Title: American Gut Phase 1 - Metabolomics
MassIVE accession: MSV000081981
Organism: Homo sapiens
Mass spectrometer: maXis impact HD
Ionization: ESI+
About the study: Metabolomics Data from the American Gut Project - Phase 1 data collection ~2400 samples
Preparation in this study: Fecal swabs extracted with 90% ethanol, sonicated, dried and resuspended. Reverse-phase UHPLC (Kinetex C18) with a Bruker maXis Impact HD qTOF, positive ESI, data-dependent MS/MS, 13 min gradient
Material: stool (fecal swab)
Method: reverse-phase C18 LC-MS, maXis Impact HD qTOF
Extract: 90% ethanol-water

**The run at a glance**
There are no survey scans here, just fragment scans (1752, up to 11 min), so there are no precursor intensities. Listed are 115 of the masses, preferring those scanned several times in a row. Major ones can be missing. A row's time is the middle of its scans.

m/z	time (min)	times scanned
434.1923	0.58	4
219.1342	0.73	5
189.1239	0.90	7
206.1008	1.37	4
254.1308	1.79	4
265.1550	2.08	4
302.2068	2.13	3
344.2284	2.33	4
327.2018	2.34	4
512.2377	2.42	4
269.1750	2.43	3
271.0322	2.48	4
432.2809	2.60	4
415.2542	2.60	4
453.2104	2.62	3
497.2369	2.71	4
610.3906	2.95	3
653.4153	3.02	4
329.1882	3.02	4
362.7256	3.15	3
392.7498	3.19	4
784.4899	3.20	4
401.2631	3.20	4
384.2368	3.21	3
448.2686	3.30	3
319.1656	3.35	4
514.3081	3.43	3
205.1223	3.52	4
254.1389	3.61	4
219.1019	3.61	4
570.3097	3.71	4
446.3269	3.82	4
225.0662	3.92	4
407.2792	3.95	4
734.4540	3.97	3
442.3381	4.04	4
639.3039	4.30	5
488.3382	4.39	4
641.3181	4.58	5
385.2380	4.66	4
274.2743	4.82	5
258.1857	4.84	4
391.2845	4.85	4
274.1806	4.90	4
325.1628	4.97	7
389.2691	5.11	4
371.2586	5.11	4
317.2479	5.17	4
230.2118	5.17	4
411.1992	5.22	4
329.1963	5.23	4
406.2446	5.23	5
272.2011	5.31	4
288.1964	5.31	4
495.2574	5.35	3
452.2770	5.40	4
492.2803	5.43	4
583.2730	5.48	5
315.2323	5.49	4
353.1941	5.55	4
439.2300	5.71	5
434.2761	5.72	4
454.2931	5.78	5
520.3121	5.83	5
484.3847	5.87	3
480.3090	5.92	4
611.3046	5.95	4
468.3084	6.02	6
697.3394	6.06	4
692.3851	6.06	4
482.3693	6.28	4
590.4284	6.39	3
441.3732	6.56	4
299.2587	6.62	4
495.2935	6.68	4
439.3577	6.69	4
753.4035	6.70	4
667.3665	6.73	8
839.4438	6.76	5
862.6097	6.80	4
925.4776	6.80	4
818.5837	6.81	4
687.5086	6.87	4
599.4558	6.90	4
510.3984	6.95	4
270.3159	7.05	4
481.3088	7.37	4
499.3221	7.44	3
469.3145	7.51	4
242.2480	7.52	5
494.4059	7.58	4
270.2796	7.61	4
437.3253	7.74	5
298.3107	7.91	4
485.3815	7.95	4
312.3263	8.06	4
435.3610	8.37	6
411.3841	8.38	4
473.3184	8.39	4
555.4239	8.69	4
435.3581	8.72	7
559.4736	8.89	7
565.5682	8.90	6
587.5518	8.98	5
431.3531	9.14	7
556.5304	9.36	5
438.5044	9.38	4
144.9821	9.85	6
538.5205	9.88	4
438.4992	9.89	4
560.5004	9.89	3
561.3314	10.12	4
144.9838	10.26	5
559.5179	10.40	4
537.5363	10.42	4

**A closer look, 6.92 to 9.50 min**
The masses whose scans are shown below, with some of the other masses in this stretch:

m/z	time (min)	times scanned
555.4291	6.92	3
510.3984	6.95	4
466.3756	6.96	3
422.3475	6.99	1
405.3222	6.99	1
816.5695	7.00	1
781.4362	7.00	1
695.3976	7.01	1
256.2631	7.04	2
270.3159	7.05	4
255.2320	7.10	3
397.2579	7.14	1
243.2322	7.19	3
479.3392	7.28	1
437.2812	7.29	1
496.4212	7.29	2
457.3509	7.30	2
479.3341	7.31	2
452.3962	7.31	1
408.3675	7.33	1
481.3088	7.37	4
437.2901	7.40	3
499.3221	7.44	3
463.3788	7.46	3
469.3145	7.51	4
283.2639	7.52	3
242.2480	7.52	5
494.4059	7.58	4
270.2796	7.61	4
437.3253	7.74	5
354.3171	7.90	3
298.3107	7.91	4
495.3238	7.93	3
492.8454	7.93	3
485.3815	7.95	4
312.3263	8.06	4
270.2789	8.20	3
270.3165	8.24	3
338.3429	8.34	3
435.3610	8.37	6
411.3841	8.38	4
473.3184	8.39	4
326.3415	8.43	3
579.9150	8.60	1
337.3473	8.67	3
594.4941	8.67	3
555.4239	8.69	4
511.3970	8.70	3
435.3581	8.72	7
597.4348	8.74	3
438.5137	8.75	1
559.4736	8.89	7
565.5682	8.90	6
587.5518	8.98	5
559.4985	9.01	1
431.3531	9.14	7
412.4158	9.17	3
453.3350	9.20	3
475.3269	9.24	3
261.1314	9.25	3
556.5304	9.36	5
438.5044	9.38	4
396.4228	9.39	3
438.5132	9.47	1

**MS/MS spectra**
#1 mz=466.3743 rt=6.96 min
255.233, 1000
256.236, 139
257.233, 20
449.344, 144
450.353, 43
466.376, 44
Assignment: Tentatively CCCCCCCCCCCCCC(=O)OCCOCCOCCOCCOCCO or a related isomer (C24H48O7, [M+NH4]+). Likely class: Fatty Acyls.
Assigned peaks: 466.376: C24H52NO7+ (precursor); 255.233: C16H31O2+

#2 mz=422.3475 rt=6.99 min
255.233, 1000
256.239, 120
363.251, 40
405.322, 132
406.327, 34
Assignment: Composition C22H48NO6+; not identified further. Much of the strong signal is not assigned to this ion.

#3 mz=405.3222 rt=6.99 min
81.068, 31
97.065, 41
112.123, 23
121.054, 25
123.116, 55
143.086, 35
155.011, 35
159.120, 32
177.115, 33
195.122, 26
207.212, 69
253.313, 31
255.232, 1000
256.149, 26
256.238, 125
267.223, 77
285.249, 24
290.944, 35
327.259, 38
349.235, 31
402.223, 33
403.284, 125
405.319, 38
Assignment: Likely formula C22H44O6 ([M+H]+, ion C22H45O6+). A better scan would help confirm this.
Assigned peaks: 405.319: C22H45O6+ (precursor); 255.232: C16H31O2+; 207.212: C15H27+; 123.116: C9H15+; 97.065: C6H9O+
Structure candidates for C22H44O6 [M+H]+, most likely first: 2-[2-[2-(2-hydroxyethoxy)ethoxy]ethoxy]ethyl tetradecanoate, CCCCCCCCCCCCCC(=O)OCCOCCOCCOCCO (0.43); not listed (0.57)

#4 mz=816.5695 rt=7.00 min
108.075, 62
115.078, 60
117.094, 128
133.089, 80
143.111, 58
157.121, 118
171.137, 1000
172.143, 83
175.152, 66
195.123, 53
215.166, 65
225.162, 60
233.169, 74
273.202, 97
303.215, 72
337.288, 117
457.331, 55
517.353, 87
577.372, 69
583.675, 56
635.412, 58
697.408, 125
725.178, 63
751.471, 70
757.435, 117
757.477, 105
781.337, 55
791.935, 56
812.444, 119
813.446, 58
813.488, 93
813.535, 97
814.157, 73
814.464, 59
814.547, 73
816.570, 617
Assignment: Tentatively CCCCCCCC(=O)OCCOCCOCCOCCOCCOCCOCCOCCOCCOCCOCCOCCOC(=O)CCCCCCC or a related isomer (C40H78O15, [M+NH4]+). A better scan would help confirm this.
Assigned peaks: 816.570: C40H82NO15+ (precursor); 337.288: C25H37+; 195.123: C8H19O5+; 171.137: C10H19O2+
Structure candidates for C40H78O15 [M+NH4]+, most likely first: CCCCCCCC(=O)OCCOCCOCCOCCOCCOCCOCCOCCOCCOCCOCCOCCOC(=O)CCCCCCC (0.39); CCCCCCCCCC(=O)OCCOCCOCCOCCOCCOCCOCCOCCOCCOCCOCCOCCOC(=O)CCCCC (0.10); CCCCC(CC)C(=O)OCCOCCOCCOCCOCCOCCOCCOCCOCCOCCOCCOCCOC(=O)C(CC)CCCC (0.10); CCCCCCCC(=O)OCCOCCOCCOCCOCCOCCOCCOCCOCCOCCOCCOCCOC(=O)C(CC)CCCC (0.08); not listed (0.33)

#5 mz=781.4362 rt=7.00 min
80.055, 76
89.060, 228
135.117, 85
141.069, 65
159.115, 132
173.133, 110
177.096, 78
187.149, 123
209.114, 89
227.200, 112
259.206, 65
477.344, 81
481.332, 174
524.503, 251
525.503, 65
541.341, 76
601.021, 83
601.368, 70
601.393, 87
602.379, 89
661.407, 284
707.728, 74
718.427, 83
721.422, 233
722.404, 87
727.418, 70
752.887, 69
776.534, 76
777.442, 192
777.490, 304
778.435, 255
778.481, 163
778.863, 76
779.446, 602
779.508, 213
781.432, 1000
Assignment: Small ions: 173.133 C13H17+, 135.117 C10H15+, 89.060 C4H9O2+. No confident formula. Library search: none.

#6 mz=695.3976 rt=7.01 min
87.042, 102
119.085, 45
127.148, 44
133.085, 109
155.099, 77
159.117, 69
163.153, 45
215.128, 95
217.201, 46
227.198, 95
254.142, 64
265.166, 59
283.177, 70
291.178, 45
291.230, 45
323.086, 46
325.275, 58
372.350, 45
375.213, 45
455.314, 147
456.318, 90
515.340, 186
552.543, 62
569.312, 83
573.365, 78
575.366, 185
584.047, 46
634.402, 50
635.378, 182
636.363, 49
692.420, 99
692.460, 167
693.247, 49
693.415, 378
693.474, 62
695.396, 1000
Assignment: Tentative composition C35H60NaO12+. A better scan would help confirm this.

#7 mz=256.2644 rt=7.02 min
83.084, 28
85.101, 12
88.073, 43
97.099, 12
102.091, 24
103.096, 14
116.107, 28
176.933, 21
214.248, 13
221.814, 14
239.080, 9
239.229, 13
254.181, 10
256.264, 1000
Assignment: Likely formula C16H33NO ([M+H]+, ion C16H34NO+).

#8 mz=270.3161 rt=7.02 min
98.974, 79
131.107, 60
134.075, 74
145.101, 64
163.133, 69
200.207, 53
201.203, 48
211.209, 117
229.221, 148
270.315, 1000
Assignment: Tentative composition C18H40N+.

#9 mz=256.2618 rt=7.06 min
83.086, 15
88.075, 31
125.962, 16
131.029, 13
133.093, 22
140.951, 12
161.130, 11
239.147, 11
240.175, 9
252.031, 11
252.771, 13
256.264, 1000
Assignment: Composition C16H34NO+; not identified further. A better scan would help confirm this.

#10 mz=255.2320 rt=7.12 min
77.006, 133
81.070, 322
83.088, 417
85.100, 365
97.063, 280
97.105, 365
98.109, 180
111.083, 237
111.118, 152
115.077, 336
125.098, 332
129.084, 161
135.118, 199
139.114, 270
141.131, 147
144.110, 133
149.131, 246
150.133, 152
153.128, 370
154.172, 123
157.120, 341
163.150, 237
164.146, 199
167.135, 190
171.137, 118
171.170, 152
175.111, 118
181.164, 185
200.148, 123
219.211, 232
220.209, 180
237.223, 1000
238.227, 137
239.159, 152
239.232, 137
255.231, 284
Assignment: Composition C16H31O2+; not identified further. Much of the strong signal is not assigned to this ion.

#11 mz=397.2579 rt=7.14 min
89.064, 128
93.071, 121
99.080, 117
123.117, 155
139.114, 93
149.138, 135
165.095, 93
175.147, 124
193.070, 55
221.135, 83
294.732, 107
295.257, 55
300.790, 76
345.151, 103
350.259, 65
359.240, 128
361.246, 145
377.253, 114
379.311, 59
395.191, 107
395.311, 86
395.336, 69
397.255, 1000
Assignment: Tentative composition C20H38NaO6+. Another ion of the same compound would help confirm this.

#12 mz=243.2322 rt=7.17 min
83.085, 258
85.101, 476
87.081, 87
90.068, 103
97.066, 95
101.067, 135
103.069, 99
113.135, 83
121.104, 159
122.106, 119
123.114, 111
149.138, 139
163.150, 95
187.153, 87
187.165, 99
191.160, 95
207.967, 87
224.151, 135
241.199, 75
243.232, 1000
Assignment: Tentative composition C15H31O2+.

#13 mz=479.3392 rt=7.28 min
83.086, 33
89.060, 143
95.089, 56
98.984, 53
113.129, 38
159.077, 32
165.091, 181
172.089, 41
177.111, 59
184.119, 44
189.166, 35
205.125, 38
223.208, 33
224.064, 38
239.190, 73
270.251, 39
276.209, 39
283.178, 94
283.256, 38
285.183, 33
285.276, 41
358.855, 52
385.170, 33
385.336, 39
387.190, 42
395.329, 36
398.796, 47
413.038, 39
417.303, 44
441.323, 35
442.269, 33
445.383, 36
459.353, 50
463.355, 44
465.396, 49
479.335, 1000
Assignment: Tentative composition C28H47O6+. A better scan would help confirm this.

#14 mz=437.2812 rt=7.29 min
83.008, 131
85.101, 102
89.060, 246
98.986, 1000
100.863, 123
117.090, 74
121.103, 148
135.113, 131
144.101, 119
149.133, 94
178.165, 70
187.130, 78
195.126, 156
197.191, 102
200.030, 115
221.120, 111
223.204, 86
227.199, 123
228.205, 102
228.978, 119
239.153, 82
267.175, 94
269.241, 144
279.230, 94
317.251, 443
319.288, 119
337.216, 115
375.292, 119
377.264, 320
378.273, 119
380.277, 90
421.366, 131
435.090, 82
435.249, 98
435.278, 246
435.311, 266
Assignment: Small ions: 149.133 C11H17+, 135.113 C5H15N2O2+, 89.060 C4H9O2+, 85.101 C6H13+. No confident formula. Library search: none.

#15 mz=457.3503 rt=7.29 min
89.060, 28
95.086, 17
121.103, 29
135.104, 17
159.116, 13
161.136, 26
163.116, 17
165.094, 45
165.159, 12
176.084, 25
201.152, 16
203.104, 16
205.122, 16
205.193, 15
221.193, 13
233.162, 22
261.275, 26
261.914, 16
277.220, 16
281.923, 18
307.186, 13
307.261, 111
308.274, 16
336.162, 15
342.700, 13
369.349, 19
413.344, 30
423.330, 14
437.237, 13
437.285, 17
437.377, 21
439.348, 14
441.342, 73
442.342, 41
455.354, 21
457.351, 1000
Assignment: Composition C26H49O6+; not identified further. A better scan would help confirm this.

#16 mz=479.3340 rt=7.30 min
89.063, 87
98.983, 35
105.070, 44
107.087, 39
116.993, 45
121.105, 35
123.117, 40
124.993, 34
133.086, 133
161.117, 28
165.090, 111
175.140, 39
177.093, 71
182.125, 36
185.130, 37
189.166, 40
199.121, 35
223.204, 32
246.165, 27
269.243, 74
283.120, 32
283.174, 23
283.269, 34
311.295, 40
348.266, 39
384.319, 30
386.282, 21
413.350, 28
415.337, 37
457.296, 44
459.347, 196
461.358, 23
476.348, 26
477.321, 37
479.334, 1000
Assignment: Small ions: 123.117 C9H15+, 105.070 C8H9+. No confident formula. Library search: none.

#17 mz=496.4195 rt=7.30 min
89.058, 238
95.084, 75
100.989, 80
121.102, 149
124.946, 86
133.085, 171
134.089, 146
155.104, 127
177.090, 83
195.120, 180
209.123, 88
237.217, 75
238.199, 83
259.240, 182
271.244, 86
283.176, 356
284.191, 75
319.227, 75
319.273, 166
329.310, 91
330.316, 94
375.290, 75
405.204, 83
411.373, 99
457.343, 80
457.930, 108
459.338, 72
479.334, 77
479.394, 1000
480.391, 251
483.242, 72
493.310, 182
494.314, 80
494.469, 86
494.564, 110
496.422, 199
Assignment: Tentative composition C26H58NO7+.
Assigned peaks: 496.422: C26H58NO7+ (precursor); 480.391: C25H54NO7+ loss of CH4; 479.394: C26H55O7+ loss of NH3; 283.176: C12H27O7+; 271.244: C20H31+; 121.102: C9H13+

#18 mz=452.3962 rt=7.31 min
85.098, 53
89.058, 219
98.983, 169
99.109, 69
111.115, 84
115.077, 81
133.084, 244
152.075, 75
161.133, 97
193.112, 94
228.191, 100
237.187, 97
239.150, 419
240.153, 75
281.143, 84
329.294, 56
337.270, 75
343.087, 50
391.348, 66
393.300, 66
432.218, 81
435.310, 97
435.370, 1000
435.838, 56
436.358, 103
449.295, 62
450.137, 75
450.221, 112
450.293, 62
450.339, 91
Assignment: Likely formula C24H50O6 ([M+NH4]+, ion C24H54NO6+). A better scan would help confirm this.
Assigned peaks: 435.370: C24H51O6+ loss of NH3; 239.150: C10H23O6+; 161.133: C12H17+
Structure candidates for C24H50O6 [M+NH4]+, most likely first: CCCCCCCCCCCCCCOCCOCCOCCOCCOCCO (0.42); not listed (0.58)

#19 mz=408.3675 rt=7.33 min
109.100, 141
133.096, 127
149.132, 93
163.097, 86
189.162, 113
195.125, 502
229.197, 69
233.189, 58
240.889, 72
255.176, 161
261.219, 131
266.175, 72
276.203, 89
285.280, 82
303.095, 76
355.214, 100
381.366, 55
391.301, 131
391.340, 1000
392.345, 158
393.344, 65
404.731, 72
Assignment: Tentative composition C22H50NO5+. A better scan would help confirm this.

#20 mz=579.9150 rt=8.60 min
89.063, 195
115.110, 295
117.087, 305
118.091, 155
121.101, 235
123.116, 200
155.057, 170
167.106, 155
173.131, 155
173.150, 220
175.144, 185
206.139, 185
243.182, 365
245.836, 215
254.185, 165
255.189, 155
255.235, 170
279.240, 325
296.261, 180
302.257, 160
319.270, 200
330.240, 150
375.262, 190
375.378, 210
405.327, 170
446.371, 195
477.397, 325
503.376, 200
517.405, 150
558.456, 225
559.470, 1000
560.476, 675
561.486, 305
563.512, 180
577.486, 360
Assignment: Small ions: 123.116 C9H15+, 121.101 C9H13+. No confident formula. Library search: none.

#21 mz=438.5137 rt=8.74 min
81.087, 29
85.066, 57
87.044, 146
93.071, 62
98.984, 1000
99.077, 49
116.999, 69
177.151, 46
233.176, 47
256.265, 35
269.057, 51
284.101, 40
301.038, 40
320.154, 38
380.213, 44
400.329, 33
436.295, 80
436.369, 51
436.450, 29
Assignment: Likely inorganic or metal-containing ion.

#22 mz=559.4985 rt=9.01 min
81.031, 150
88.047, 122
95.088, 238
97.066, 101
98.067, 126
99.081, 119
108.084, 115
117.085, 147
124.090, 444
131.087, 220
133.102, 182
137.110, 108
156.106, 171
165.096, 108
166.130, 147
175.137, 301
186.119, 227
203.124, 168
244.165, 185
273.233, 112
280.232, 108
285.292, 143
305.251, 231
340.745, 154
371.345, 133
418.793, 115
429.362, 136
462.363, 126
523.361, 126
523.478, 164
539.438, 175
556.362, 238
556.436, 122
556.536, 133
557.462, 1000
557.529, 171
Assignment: Losses from the precursor: 2 H2O to 523.478. Small ions: 99.081 C6H11O+, 97.066 C6H9O+. No confident formula. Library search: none.

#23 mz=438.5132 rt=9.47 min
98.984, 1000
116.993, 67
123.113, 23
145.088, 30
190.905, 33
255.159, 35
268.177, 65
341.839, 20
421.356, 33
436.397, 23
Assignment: Likely inorganic or metal-containing ion.

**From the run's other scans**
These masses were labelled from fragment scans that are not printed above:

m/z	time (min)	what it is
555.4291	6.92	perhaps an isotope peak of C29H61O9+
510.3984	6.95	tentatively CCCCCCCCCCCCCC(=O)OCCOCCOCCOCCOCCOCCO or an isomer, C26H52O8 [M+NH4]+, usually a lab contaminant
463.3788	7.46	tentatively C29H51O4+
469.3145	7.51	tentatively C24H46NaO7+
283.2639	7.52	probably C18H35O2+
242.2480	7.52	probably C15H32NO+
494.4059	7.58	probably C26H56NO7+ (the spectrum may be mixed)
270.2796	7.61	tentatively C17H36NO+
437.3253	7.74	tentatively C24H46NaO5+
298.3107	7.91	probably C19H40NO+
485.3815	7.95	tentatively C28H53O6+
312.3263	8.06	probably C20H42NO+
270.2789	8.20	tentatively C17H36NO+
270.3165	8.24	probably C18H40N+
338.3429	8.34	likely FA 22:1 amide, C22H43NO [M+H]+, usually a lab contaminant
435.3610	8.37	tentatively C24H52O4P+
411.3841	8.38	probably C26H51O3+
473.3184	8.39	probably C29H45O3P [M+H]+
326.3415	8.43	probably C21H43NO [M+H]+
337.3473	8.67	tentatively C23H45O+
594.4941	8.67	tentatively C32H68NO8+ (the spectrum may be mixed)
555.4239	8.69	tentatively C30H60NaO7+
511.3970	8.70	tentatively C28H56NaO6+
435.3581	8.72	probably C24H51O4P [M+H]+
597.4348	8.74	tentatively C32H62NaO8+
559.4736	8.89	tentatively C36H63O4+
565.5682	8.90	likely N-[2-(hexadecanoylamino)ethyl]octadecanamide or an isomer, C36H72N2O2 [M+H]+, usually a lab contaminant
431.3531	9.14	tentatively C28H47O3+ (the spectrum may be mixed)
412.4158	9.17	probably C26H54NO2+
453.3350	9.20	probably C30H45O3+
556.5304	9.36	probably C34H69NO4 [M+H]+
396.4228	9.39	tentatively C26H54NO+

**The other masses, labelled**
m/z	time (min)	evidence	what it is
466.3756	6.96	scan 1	tentatively CCCCCCCCCCCCCC(=O)OCCOCCOCCOCCOCCO or an isomer, C24H48O7 [M+NH4]+, usually a lab contaminant
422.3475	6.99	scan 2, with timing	probably [M+NH4]+ of the molecule that gives 405.3222 (C22H44O6)
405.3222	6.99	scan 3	probably C22H44O6 [M+H]+
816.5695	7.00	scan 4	tentatively CCCCCCCC(=O)OCCOCCOCCOCCOCCOCCOCCOCCOCCOCCOCCOCCOC(=O)CCCCCCC or an isomer, C40H78O15 [M+NH4]+, usually a lab contaminant
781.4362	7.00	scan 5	unassigned
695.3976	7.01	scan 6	tentatively C35H60NaO12+
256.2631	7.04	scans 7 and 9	probably C16H33NO [M+H]+
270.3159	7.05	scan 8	tentatively C18H40N+
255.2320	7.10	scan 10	probably C16H31O2+ (the spectrum may be mixed)
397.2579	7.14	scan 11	tentatively C20H38NaO6+
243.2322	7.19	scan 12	tentatively C15H31O2+
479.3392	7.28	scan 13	tentatively C28H47O6+
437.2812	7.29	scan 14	unassigned
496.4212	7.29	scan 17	tentatively C26H58NO7+
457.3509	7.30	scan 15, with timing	probably C26H49O6+, though it may just be [M+Na]+ of the molecule that gives 452.3962 (C24H50O6)
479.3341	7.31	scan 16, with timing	probably [M+2Na-H]+ of the molecule that gives 452.3962 (C24H50O6)
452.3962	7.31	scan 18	probably C24H50O6 [M+NH4]+
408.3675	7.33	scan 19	tentatively C22H50NO5+
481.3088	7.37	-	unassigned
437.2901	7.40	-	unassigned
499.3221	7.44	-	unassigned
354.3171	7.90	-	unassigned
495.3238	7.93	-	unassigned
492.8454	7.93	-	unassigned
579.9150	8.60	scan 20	unassigned
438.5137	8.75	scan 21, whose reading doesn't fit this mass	unassigned
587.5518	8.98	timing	probably [M+Na]+ of the molecule that gives 565.5682 (likely N-[2-(hexadecanoylamino)ethyl]octadecanamide or an isomer), usually a lab contaminant
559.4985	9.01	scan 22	unassigned
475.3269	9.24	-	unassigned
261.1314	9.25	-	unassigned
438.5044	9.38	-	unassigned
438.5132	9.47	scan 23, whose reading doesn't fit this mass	unassigned

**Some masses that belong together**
- At 6.99 min, 2 masses probably come from one molecule, C22H44O6: 405.3222 [M+H]+ and 422.3475 [M+NH4]+.
- At 7.31 min, 2 masses probably come from one molecule, C24H50O6: 452.3962 [M+NH4]+ and 479.3341 [M+2Na-H]+.
- At 8.90 min, 2 masses probably come from one molecule, likely N-[2-(hexadecanoylamino)ethyl]octadecanamide or an isomer (C36H72N2O2), usually a lab contaminant: 565.5682 [M+H]+ and 587.5518 [M+Na]+.